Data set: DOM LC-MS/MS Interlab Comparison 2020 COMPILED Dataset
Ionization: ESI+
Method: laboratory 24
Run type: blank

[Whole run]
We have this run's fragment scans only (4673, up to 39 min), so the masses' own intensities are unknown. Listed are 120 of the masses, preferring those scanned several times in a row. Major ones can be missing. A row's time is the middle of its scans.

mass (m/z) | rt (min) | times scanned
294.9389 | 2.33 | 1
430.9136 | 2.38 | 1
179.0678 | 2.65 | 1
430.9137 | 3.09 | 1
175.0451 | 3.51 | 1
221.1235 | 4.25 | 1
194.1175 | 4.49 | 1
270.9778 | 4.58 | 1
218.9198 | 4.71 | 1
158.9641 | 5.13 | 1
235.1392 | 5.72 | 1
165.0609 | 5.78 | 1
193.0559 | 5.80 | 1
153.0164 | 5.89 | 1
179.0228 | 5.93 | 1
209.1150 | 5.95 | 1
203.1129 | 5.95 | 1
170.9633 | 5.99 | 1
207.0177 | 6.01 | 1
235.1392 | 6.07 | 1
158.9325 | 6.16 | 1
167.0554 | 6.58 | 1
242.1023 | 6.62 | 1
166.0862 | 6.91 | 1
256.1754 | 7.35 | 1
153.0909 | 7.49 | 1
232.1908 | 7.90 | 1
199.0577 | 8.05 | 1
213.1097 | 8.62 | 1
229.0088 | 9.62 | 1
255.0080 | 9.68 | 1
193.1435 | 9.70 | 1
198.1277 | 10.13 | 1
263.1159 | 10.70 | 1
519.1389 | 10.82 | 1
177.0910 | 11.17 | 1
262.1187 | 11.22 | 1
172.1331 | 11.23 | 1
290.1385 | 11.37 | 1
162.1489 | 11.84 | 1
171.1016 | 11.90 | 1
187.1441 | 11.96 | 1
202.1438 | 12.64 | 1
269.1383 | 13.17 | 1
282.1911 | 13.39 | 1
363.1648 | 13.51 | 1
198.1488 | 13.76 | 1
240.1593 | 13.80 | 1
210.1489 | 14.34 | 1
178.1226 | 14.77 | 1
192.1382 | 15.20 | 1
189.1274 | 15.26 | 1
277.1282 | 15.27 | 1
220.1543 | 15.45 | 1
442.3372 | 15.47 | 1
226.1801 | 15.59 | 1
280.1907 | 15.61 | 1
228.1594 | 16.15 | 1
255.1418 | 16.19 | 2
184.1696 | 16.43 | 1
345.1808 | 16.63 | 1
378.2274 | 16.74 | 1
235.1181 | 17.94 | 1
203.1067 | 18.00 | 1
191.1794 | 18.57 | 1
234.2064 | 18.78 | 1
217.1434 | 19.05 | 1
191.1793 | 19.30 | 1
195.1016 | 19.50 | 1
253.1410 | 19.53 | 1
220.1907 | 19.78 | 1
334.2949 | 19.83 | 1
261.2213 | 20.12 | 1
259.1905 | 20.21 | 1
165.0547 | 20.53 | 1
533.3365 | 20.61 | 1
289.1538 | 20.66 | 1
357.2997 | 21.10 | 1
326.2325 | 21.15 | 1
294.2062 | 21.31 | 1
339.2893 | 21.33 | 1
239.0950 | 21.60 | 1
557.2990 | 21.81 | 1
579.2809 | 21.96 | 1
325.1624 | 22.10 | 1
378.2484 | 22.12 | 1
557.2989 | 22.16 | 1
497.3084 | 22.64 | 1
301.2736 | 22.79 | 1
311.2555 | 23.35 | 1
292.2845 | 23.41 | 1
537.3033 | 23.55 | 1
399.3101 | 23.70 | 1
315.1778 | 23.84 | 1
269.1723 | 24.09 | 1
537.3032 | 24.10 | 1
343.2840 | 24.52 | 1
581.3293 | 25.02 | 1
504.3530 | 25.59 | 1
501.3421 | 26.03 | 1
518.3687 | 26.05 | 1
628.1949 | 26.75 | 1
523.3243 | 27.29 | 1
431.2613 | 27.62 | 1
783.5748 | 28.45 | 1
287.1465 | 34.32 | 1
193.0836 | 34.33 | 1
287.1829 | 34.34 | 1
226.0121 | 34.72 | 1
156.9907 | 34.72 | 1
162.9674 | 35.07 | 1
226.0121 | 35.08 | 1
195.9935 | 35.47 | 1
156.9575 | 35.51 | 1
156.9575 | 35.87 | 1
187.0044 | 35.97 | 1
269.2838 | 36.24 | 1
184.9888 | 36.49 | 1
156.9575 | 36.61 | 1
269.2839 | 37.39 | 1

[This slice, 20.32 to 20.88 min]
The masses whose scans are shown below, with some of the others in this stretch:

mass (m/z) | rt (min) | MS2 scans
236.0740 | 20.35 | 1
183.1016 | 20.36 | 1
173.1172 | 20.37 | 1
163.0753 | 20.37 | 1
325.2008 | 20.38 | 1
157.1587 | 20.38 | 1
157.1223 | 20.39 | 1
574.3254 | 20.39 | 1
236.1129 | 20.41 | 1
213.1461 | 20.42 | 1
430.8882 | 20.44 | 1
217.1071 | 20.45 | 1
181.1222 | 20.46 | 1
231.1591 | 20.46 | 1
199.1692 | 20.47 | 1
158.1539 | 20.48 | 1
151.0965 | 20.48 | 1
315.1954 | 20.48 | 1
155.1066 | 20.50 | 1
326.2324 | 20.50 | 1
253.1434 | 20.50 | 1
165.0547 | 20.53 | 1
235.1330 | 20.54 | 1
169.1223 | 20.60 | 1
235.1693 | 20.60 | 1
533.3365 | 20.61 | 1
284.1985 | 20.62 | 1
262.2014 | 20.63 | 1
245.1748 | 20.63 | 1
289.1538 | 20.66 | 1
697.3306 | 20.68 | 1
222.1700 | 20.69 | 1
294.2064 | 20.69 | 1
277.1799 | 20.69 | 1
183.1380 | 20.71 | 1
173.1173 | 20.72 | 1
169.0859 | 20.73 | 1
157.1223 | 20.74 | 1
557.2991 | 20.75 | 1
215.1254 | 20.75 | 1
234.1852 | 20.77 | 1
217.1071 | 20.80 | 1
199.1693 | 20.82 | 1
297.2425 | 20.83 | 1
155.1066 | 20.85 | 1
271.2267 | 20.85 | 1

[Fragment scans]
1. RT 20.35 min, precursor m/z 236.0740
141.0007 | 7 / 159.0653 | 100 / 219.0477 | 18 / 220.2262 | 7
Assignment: Best ion formula, uncertain: C12H14NO2S+. Another ion of the same compound would help confirm this. Much of the strong signal is not assigned to this ion.

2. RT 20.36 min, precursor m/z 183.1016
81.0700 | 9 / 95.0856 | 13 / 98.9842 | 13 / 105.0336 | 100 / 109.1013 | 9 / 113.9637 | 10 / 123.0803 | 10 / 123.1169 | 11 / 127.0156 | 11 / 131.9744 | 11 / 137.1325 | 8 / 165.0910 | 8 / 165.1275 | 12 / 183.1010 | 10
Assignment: Likely formula C10H14O3 ([M+H]+, ion C10H15O3+).
Peak assignments: 183.1010: C10H15O3+ (precursor); 165.0910: C10H13O2+ loss of H2O; 123.0803: C8H11O+ loss of C2H4O2; 109.1013: C8H13+ loss of C2H2O3; 105.0336: C7H5O+; 95.0856: C7H11+ loss of C3H4O3; 81.0700: C6H9+

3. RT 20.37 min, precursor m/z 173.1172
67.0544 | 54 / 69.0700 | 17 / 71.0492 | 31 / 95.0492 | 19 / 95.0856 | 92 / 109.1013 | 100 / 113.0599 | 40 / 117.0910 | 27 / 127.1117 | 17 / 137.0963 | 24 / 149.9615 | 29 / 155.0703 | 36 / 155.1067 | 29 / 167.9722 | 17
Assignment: Likely formula C9H16O3 ([M+H]+, ion C9H17O3+).
Peak assignments: 155.1067: C9H15O2+ loss of H2O; 137.0963: C9H13O+ loss of 2 H2O; 127.1117: C8H15O+ loss of CH2O2; 117.0910: C6H13O2+ loss of C3H4O; 113.0599: C6H9O2+ loss of C3H8O; 109.1013: C8H13+ loss of CH2O2 + H2O; 95.0856: C7H11+ loss of C2H6O3; 95.0492: C6H7O+; 71.0492: C4H7O+; 69.0700: C5H9+; 67.0544: C5H7+

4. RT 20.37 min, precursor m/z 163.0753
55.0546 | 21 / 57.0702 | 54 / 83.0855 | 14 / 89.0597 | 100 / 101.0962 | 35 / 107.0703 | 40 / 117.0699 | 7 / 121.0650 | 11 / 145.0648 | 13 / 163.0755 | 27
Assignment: The ion is C10H11O2+.

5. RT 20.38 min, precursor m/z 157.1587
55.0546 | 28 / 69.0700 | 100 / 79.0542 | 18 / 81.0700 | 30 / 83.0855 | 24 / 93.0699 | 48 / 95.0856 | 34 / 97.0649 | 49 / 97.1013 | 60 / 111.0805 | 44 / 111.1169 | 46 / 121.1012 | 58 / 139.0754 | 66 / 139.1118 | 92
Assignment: Likely formula C10H20O ([M+H]+, ion C10H21O+).

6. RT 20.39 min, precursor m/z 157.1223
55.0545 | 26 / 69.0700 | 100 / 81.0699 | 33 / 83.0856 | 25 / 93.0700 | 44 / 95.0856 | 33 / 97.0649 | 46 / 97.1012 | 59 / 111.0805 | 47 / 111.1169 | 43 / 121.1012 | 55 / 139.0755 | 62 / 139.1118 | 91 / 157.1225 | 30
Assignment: Likely formula C9H16O2 ([M+H]+, ion C9H17O2+). Likely class: Lactones.
Candidates for C9H16O2 [M+H]+, with the chance of each: Hept-trans-2-en-1-yl acetate, CCCCC=CCOC(C)=O: 3%; hex-2-en-1-yl propanoate, CCCC=CCOC(=O)CC: 3%; Delta-nonalactone, CCCCC1CCCC(=O)O1: 3%; Allyl hexanoate, C=CCOC(=O)CCCCC: 3%; something else: 88%
Peak assignments: 157.1225: C9H17O2+ (precursor); 139.1118: C9H15O+ loss of H2O; 121.1012: C9H13+ loss of 2 H2O; 111.1169: C8H15+ loss of CH2O2; 111.0805: C7H11O+ loss of C2H6O; 97.1012: C7H13+ loss of C2H4O2; 97.0649: C6H9O+ loss of C3H8O; 95.0856: C7H11+ loss of C2H6O2; 93.0700: C7H9+; 83.0856: C6H11+ loss of C3H6O2; 81.0699: C6H9+ loss of C3H8O2; 69.0700: C5H9+ loss of C4H8O2; 55.0545: C4H7+

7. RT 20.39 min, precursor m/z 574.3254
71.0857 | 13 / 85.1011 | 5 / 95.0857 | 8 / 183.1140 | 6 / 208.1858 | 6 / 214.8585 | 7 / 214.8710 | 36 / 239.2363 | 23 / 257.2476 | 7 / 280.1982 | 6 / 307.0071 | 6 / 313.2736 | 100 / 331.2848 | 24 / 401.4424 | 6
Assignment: Tentatively the lipid SQMG 16:0 (C25H48O11S, [M+NH4]+).
Peak assignments: 331.2848: C19H39O4+; 313.2736: C19H37O3+; 257.2476: C16H33O2+; 239.2363: C16H31O+; 95.0857: C7H11+; 85.1011: C6H13+; 71.0857: C5H11+

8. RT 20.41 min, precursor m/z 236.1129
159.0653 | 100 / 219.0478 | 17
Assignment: [M+NH4]+ of C9H14O6, probably triacetin, CC(=O)OCC(COC(C)=O)OC(C)=O.
Candidates for C9H14O6 [M+NH4]+, with the chance of each: triacetin, CC(=O)OCC(COC(C)=O)OC(C)=O: 80%; 1,1-diacetyloxypropan-2-yl acetate, CC(=O)OC(C)C(OC(C)=O)OC(C)=O: 8%; something else: 12%
Peak assignments: 159.0653: C7H11O4+ loss of C2H7NO2

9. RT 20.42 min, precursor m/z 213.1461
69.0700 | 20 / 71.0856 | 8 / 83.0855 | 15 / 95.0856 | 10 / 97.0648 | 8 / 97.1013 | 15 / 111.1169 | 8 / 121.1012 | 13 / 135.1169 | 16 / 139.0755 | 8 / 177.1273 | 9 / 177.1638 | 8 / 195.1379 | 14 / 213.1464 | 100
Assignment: Likely formula C10H22O3 ([M+Na]+, ion C10H22NaO3+). Another ion of the same compound would help confirm this.
Peak assignments: 213.1464: C10H22NaO3+ (precursor); 135.1169: C10H15+; 121.1012: C9H13+; 111.1169: C8H15+; 97.1013: C7H13+; 97.0648: C6H9O+; 95.0856: C7H11+; 83.0855: C6H11+; 71.0856: C5H11+; 69.0700: C5H9+

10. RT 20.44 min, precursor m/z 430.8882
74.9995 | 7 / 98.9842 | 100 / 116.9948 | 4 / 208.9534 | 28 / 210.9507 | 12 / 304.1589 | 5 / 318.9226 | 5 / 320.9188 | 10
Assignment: Likely inorganic or metal-containing ion.

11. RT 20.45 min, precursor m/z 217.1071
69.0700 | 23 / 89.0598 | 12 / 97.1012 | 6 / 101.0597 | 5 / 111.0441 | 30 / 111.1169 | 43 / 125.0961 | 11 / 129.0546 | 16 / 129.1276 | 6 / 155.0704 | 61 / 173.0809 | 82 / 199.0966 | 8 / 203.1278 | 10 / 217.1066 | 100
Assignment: Best ion formula, uncertain: C10H17O5+.
Peak assignments: 217.1066: C10H17O5+ (precursor); 199.0966: C10H15O4+ loss of H2O; 173.0809: C8H13O4+ loss of C2H4O; 155.0704: C8H11O3+ loss of C2H6O2; 129.1276: C8H17O+ loss of C2O4; 129.0546: C6H9O3+ loss of C4H8O2; 125.0961: C8H13O+ loss of C2H4O4; 111.1169: C8H15+; 111.0441: C6H7O2+; 101.0597: C5H9O2+; 97.1012: C7H13+; 89.0598: C4H9O2+; 69.0700: C5H9+

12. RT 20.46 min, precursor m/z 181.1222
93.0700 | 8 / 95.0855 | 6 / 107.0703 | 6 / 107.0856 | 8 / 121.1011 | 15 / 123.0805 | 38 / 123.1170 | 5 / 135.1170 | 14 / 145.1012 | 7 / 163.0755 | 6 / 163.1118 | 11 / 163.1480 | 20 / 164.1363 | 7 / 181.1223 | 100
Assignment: Likely formula C11H16O2 ([M+H]+, ion C11H17O2+).
Peak assignments: 181.1223: C11H17O2+ (precursor); 163.1118: C11H15O+ loss of H2O; 145.1012: C11H13+ loss of 2 H2O; 135.1170: C10H15+ loss of CH2O2; 123.1170: C9H15+ loss of C2H2O2; 123.0805: C8H11O+ loss of C3H6O; 121.1011: C9H13+ loss of C2H4O2; 107.0856: C8H11+ loss of C3H6O2; 95.0855: C7H11+ loss of C4H6O2; 93.0700: C7H9+ loss of C4H8O2

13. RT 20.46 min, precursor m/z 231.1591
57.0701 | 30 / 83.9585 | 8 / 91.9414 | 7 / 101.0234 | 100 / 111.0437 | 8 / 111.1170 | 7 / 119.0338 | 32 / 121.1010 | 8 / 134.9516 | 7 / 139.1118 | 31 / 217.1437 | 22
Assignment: Likely formula C12H22O4 ([M+H]+, ion C12H23O4+).
Candidates for C12H22O4 [M+H]+, with the chance of each: Dibutyl succinate, CCCCOC(=O)CCC(=O)OCCCC: 33%; Diisobutyl succinate, CC(C)COC(=O)CCC(=O)OCC(C)C: 9%; bis(2-methylpropyl) 2-methylpropanedioate, CC(C)COC(=O)C(C)C(=O)OCC(C)C: 3%; something else: 55%
Peak assignments: 217.1437: C11H21O4+ loss of CH2; 139.1118: C9H15O+ loss of C3H8O3; 121.1010: C9H13+; 119.0338: C4H7O4+; 111.1170: C8H15+; 111.0437: C6H7O2+; 101.0234: C4H5O3+; 57.0701: C4H9+

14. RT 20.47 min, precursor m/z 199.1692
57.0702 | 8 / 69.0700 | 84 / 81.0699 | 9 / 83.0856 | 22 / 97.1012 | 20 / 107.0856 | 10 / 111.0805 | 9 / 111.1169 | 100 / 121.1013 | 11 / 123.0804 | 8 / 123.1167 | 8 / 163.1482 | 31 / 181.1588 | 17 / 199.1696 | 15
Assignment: Likely formula C12H22O2 ([M+H]+, ion C12H23O2+).
Peak assignments: 199.1696: C12H23O2+ (precursor); 181.1588: C12H21O+ loss of H2O; 163.1482: C12H19+ loss of 2 H2O; 123.1167: C9H15+ loss of C3H8O2; 121.1013: C9H13+; 111.1169: C8H15+ loss of C4H8O2; 111.0805: C7H11O+ loss of C5H12O; 107.0856: C8H11+; 97.1012: C7H13+; 83.0856: C6H11+; 81.0699: C6H9+; 69.0700: C5H9+; 57.0702: C4H9+

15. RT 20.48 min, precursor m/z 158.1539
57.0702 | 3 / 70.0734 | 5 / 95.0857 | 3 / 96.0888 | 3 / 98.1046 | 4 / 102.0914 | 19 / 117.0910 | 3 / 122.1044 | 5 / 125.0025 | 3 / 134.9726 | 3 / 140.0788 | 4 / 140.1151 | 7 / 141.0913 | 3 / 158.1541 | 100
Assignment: Likely formula C9H19NO ([M+H]+, ion C9H20NO+).

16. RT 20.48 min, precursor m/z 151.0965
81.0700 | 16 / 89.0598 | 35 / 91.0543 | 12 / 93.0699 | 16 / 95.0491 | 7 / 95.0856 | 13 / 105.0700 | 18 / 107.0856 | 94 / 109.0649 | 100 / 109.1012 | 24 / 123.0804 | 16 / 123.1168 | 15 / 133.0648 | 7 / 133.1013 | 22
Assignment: Likely formula C6H14O4 ([M+H]+, ion C6H15O4+). Much of the strong signal is not assigned to this ion.

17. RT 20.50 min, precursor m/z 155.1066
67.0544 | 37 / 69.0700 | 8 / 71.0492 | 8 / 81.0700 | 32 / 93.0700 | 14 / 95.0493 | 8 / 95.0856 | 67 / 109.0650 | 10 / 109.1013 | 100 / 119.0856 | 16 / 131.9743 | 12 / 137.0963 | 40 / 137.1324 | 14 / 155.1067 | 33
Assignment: Likely formula C9H14O2 ([M+H]+, ion C9H15O2+).
Candidates for C9H14O2 [M+H]+, with the chance of each: 5-pent-1-enyloxolan-2-one, CCCC=CC1CCC(=O)O1: 18%; something else: 82%
Peak assignments: 155.1067: C9H15O2+ (precursor); 137.0963: C9H13O+ loss of H2O; 119.0856: C9H11+ loss of 2 H2O; 109.1013: C8H13+ loss of CH2O2; 109.0650: C7H9O+ loss of C2H6O; 95.0856: C7H11+ loss of C2H4O2; 95.0493: C6H7O+ loss of C3H8O; 93.0700: C7H9+ loss of C2H6O2; 81.0700: C6H9+ loss of C3H6O2; 71.0492: C4H7O+ loss of C5H8O; 69.0700: C5H9+ loss of C4H6O2; 67.0544: C5H7+ loss of C4H8O2

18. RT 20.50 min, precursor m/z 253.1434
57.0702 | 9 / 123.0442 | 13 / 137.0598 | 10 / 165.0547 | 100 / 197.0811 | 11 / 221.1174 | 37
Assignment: Likely formula C14H20O4 ([M+H]+, ion C14H21O4+).
Peak assignments: 221.1174: C13H17O3+ loss of CH4O; 197.0811: C10H13O4+ loss of C4H8; 165.0547: C9H9O3+ loss of C5H12O; 137.0598: C8H9O2+; 123.0442: C7H7O2+; 57.0702: C4H9+

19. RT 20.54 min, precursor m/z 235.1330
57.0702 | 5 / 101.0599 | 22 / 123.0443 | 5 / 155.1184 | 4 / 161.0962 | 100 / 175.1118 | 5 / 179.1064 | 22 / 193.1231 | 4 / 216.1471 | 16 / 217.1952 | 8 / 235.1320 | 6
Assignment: The ion is C14H19O3+. Likely class: Benzene and substituted derivatives.
Peak assignments: 235.1320: C14H19O3+ (precursor); 193.1231: C12H17O2+ loss of C2H2O; 179.1064: C11H15O2+ loss of C3H4O; 175.1118: C12H15O+ loss of C2H4O2; 161.0962: C11H13O+ loss of C3H6O2; 123.0443: C7H7O2+; 101.0599: C5H9O2+; 57.0702: C4H9+

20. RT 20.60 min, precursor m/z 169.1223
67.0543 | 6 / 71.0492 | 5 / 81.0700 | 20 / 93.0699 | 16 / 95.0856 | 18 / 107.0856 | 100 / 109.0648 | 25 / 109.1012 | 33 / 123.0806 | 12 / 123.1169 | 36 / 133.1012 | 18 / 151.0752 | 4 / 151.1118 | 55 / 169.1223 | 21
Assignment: Likely formula C10H16O2 ([M+H]+, ion C10H17O2+).
Peak assignments: 169.1223: C10H17O2+ (precursor); 151.1118: C10H15O+ loss of H2O; 133.1012: C10H13+ loss of 2 H2O; 123.1169: C9H15+ loss of CH2O2; 123.0806: C8H11O+ loss of C2H6O; 109.1012: C8H13+ loss of C2H4O2; 109.0648: C7H9O+ loss of C3H8O; 107.0856: C8H11+ loss of C2H6O2; 95.0856: C7H11+ loss of C3H6O2; 93.0699: C7H9+ loss of C3H8O2; 81.0700: C6H9+ loss of C4H8O2; 71.0492: C4H7O+ loss of C6H10O; 67.0543: C5H7+

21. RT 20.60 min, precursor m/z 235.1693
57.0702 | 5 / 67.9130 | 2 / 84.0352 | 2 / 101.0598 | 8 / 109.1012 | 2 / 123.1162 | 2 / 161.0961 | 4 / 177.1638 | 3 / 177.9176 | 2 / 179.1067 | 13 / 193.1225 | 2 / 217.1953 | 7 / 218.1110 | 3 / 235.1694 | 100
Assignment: Likely formula C15H22O2 ([M+H]+, ion C15H23O2+).
Candidates for C15H22O2 [M+H]+, with the chance of each: 3,5-Ditert-butyl-4-hydroxybenzaldehyde, CC(C)(C)c1cc(C=O)cc(C(C)(C)C)c1O: 36%; 3,5-Di-tert-butylsalicylaldehyde, CC(C)(C)c1cc(C=O)c(O)c(C(C)(C)C)c1: 7%; something else: 57%
Peak assignments: 235.1694: C15H23O2+ (precursor); 193.1225: C12H17O2+ loss of C3H6; 179.1067: C11H15O2+ loss of C4H8; 177.1638: C13H21+ loss of C2H2O2; 161.0961: C11H13O+ loss of C4H10O; 123.1162: C9H15+; 109.1012: C8H13+; 101.0598: C5H9O2+; 57.0702: C4H9+

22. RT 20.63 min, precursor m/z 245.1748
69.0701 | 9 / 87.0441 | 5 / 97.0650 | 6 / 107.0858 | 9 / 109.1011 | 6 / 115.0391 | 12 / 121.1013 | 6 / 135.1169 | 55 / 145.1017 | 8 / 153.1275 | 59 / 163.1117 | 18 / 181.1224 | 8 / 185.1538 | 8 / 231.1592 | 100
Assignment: Likely formula C13H24O4 ([M+H]+, ion C13H25O4+). Likely class: Fatty Acyls.
Candidates for C13H24O4 [M+H]+, with the chance of each: Dimethyl undecanedioate, COC(=O)CCCCCCCCCC(=O)OC: 14%; 12-methoxy-12-oxododecanoic acid, COC(=O)CCCCCCCCCCC(=O)O: 4%; something else: 82%
Peak assignments: 231.1592: C12H23O4+ loss of CH2; 185.1538: C11H21O2+ loss of C2H4O2; 181.1224: C11H17O2+; 163.1117: C11H15O+; 153.1275: C10H17O+ loss of C3H8O3; 145.1017: C11H13+; 135.1169: C10H15+; 121.1013: C9H13+; 115.0391: C5H7O3+; 109.1011: C8H13+; 107.0858: C8H11+; 97.0650: C6H9O+; 87.0441: C4H7O2+; 69.0701: C5H9+

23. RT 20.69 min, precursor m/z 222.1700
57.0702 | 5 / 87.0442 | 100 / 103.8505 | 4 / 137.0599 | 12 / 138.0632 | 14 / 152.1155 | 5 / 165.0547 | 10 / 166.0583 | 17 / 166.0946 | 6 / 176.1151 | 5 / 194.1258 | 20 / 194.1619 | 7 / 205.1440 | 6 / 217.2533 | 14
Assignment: Best ion formula, uncertain: C10H24NO4+.
Peak assignments: 205.1440: C10H21O4+ loss of NH3; 87.0442: C4H7O2+; 57.0702: C4H9+

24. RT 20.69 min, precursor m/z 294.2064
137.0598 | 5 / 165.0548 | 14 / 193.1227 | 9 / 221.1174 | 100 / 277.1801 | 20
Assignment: The ion is C17H28NO3+.
Peak assignments: 277.1801: C17H25O3+ loss of NH3; 221.1174: C13H17O3+ loss of C4H11N; 193.1227: C12H17O2+; 165.0548: C9H9O3+; 137.0598: C8H9O2+

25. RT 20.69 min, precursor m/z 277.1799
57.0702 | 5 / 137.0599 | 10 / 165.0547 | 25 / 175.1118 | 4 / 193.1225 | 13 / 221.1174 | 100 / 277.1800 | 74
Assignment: The ion is C17H25O3+.
Peak assignments: 277.1800: C17H25O3+ (precursor); 221.1174: C13H17O3+ loss of C4H8; 193.1225: C12H17O2+ loss of C5H8O; 175.1118: C12H15O+; 165.0547: C9H9O3+; 137.0599: C8H9O2+; 57.0702: C4H9+

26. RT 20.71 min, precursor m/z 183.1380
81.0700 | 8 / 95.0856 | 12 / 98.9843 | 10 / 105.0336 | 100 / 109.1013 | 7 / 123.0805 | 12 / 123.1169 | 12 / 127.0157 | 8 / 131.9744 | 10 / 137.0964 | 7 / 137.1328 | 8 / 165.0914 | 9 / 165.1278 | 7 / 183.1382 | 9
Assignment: Likely formula C11H18O2 ([M+H]+, ion C11H19O2+). Much of the strong signal is not assigned to this ion.

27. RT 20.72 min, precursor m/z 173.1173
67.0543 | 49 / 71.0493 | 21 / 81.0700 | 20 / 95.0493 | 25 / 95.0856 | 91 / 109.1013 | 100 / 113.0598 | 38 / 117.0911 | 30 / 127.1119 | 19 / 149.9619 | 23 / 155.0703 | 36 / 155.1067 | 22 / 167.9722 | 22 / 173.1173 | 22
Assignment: The ion is C9H17O3+.
Peak assignments: 173.1173: C9H17O3+ (precursor); 155.1067: C9H15O2+ loss of H2O; 127.1119: C8H15O+ loss of CH2O2; 117.0911: C6H13O2+ loss of C3H4O; 113.0598: C6H9O2+ loss of C3H8O; 109.1013: C8H13+ loss of CH2O2 + H2O; 95.0856: C7H11+ loss of C2H6O3; 95.0493: C6H7O+; 81.0700: C6H9+ loss of C3H8O3; 71.0493: C4H7O+; 67.0543: C5H7+

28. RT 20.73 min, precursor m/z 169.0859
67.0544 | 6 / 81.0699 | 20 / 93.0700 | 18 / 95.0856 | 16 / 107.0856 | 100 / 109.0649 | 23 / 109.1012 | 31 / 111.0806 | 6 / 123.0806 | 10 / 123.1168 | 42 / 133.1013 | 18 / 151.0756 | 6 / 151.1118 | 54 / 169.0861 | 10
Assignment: Likely formula C9H12O3 ([M+H]+, ion C9H13O3+).
Peak assignments: 169.0861: C9H13O3+ (precursor); 151.0756: C9H11O2+ loss of H2O; 123.0806: C8H11O+ loss of CH2O2; 111.0806: C7H11O+ loss of C2H2O2; 109.0649: C7H9O+ loss of C2H4O2; 107.0856: C8H11+ loss of CH2O3; 95.0856: C7H11+ loss of C2H2O3; 93.0700: C7H9+ loss of C2H4O3; 81.0699: C6H9+ loss of C3H4O3; 67.0544: C5H7+

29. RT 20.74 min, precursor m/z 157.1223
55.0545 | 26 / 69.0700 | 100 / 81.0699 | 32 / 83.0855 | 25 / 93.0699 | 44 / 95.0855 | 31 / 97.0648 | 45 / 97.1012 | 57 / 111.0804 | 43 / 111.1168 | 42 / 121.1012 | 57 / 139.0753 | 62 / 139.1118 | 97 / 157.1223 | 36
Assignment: Likely formula C9H16O2 ([M+H]+, ion C9H17O2+). Likely class: Lactones.
Candidates for C9H16O2 [M+H]+, with the chance of each: Hept-trans-2-en-1-yl acetate, CCCCC=CCOC(C)=O: 3%; hex-2-en-1-yl propanoate, CCCC=CCOC(=O)CC: 3%; Delta-nonalactone, CCCCC1CCCC(=O)O1: 3%; Allyl hexanoate, C=CCOC(=O)CCCCC: 3%; something else: 88%
Peak assignments: 157.1223: C9H17O2+ (precursor); 139.1118: C9H15O+ loss of H2O; 121.1012: C9H13+ loss of 2 H2O; 111.1168: C8H15+ loss of CH2O2; 111.0804: C7H11O+ loss of C2H6O; 97.1012: C7H13+ loss of C2H4O2; 97.0648: C6H9O+ loss of C3H8O; 95.0855: C7H11+ loss of C2H6O2; 93.0699: C7H9+; 83.0855: C6H11+ loss of C3H6O2; 81.0699: C6H9+ loss of C3H8O2; 69.0700: C5H9+ loss of C4H8O2; 55.0545: C4H7+

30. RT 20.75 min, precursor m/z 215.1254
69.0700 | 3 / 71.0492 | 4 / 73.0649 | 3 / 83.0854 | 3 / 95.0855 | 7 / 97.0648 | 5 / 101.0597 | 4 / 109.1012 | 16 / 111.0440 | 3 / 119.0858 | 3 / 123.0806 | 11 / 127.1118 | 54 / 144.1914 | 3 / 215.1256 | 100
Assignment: Candidate ion formulas, none certain: C9H20NaO4+ 0.21. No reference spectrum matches.

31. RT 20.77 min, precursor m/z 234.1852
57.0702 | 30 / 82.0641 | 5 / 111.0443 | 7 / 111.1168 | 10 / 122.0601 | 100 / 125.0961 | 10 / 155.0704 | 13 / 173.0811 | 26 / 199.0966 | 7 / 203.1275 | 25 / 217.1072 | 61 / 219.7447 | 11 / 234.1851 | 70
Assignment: Likely formula C15H23NO ([M+H]+, ion C15H24NO+).

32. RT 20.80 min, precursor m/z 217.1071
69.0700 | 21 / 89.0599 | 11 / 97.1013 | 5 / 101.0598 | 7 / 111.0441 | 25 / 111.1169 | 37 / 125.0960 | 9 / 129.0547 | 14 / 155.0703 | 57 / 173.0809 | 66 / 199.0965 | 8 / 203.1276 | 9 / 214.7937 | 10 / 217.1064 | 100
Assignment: Best ion formula, uncertain: C10H17O5+.
Peak assignments: 217.1064: C10H17O5+ (precursor); 199.0965: C10H15O4+ loss of H2O; 173.0809: C8H13O4+ loss of C2H4O; 155.0703: C8H11O3+ loss of C2H6O2; 129.0547: C6H9O3+ loss of C4H8O2; 125.0960: C8H13O+ loss of C2H4O4; 111.1169: C8H15+; 111.0441: C6H7O2+; 101.0598: C5H9O2+; 97.1013: C7H13+; 89.0599: C4H9O2+; 69.0700: C5H9+

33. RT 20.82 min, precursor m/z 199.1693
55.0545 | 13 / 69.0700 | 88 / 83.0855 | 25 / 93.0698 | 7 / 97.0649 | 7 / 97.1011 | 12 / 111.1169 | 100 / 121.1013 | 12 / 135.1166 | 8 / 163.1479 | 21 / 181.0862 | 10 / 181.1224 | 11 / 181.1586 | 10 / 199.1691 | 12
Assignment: Likely formula C12H22O2 ([M+H]+, ion C12H23O2+).
Peak assignments: 199.1691: C12H23O2+ (precursor); 181.1586: C12H21O+ loss of H2O; 163.1479: C12H19+ loss of 2 H2O; 135.1166: C10H15+; 121.1013: C9H13+; 111.1169: C8H15+ loss of C4H8O2; 97.1011: C7H13+; 97.0649: C6H9O+; 93.0698: C7H9+; 83.0855: C6H11+; 69.0700: C5H9+; 55.0545: C4H7+

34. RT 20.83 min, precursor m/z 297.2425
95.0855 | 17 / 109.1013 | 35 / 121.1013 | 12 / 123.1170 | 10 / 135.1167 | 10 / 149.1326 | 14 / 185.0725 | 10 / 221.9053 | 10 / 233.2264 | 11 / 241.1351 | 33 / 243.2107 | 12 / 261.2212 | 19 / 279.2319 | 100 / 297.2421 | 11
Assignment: The ion is C18H33O3+.
Peak assignments: 297.2421: C18H33O3+ (precursor); 279.2319: C18H31O2+ loss of H2O; 261.2212: C18H29O+ loss of 2 H2O; 243.2107: C18H27+ loss of 3 H2O; 233.2264: C17H29+ loss of CH2O2 + H2O; 149.1326: C11H17+; 135.1167: C10H15+; 123.1170: C9H15+; 121.1013: C9H13+; 109.1013: C8H13+; 95.0855: C7H11+

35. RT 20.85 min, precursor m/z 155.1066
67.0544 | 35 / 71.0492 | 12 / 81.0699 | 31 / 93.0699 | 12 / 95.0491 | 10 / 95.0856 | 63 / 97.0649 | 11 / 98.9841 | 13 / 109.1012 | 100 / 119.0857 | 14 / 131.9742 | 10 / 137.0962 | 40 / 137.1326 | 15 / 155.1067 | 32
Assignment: The ion is C9H15O2+.
Peak assignments: 155.1067: C9H15O2+ (precursor); 137.0962: C9H13O+ loss of H2O; 119.0857: C9H11+ loss of 2 H2O; 109.1012: C8H13+ loss of CH2O2; 97.0649: C6H9O+ loss of C3H6O; 95.0856: C7H11+ loss of C2H4O2; 95.0491: C6H7O+ loss of C3H8O; 93.0699: C7H9+ loss of C2H6O2; 81.0699: C6H9+ loss of C3H6O2; 71.0492: C4H7O+ loss of C5H8O; 67.0544: C5H7+ loss of C4H8O2

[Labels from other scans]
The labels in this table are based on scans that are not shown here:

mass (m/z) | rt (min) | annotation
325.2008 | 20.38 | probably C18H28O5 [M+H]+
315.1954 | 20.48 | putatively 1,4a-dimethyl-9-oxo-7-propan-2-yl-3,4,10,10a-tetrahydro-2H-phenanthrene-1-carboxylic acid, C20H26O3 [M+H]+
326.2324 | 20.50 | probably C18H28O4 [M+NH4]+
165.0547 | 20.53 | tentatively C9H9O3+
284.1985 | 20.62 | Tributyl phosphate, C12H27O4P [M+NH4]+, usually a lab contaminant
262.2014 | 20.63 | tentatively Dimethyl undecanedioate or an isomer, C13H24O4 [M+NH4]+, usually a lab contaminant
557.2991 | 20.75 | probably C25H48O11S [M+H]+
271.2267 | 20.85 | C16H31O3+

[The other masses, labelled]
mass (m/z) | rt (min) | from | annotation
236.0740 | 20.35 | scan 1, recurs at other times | tentatively C12H14NO2S+ (the spectrum may be mixed) (perhaps background, or a peak's tail)
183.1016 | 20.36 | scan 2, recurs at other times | probably C10H14O3 [M+H]+ (perhaps background, or a peak's tail)
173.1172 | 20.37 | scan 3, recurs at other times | probably C9H16O3 [M+H]+ (perhaps background, or a peak's tail)
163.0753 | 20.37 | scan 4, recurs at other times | probably C10H11O2+ (perhaps background, or a peak's tail)
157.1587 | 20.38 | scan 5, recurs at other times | probably C10H20O [M+H]+ (perhaps background, or a peak's tail)
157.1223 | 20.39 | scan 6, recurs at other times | probably C9H16O2 [M+H]+ (perhaps background, or a peak's tail)
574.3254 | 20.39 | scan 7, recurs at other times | tentatively SQMG 16:0, C25H48O11S [M+NH4]+ (perhaps background, or a peak's tail)
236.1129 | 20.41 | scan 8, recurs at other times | likely triacetin, C9H14O6 [M+NH4]+ (perhaps background, or a peak's tail)
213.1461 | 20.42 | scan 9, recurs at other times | probably C10H22O3 [M+Na]+ (perhaps background, or a peak's tail)
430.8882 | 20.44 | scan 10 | probably an inorganic or metal-containing ion
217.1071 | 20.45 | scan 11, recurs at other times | tentatively C10H17O5+ (perhaps background, or a peak's tail)
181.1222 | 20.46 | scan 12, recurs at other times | probably C11H16O2 [M+H]+ (perhaps background, or a peak's tail)
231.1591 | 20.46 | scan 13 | probably C12H22O4 [M+H]+
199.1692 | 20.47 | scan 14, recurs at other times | probably C12H22O2 [M+H]+ (perhaps background, or a peak's tail)
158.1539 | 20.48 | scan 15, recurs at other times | probably C9H19NO [M+H]+ (perhaps background, or a peak's tail)
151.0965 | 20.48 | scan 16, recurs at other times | probably C6H14O4 [M+H]+ (the spectrum may be mixed) (perhaps background, or a peak's tail)
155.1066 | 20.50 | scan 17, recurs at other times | probably C9H14O2 [M+H]+ (perhaps background, or a peak's tail)
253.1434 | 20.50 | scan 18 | probably C14H20O4 [M+H]+
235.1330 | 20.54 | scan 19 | C14H19O3+
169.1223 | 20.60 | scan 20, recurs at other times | probably C10H16O2 [M+H]+ (perhaps background, or a peak's tail)
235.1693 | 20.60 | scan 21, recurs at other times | probably C15H22O2 [M+H]+ (perhaps background, or a peak's tail)
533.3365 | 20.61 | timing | probably [2M+H]+ of the molecule that gives 284.1985 (Tributyl phosphate), usually a lab contaminant
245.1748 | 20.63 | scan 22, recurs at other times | probably C13H24O4 [M+H]+ (perhaps background, or a peak's tail)
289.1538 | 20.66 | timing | probably [M+Na]+ of the molecule that gives 284.1985 (Tributyl phosphate), usually a lab contaminant
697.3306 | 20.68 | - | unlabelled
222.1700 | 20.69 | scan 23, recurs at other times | tentatively C10H24NO4+ (perhaps background, or a peak's tail)
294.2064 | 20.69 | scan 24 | C17H28NO3+
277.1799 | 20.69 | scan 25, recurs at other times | C17H25O3+ (perhaps background, or a peak's tail)
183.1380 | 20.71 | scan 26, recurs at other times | probably C11H18O2 [M+H]+ (the spectrum may be mixed) (perhaps background, or a peak's tail)
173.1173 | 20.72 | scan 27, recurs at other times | C9H17O3+ (perhaps background, or a peak's tail)
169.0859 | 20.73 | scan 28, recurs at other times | probably C9H12O3 [M+H]+ (perhaps background, or a peak's tail)
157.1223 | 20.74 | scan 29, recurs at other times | probably C9H16O2 [M+H]+ (perhaps background, or a peak's tail)
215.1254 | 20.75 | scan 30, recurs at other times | unlabelled (perhaps background, or a peak's tail)
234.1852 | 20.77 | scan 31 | probably C15H23NO [M+H]+
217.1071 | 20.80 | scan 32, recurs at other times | tentatively C10H17O5+ (perhaps background, or a peak's tail)
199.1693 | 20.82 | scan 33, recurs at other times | probably C12H22O2 [M+H]+ (perhaps background, or a peak's tail)
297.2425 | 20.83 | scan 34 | C18H33O3+
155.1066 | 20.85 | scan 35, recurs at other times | C9H15O2+ (perhaps background, or a peak's tail)

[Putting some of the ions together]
- At 20.62 min, 3 masses probably come from one molecule, Tributyl phosphate (C12H27O4P), usually a lab contaminant: 284.1985 [M+NH4]+, 289.1538 [M+Na]+ and 533.3365 [2M+H]+.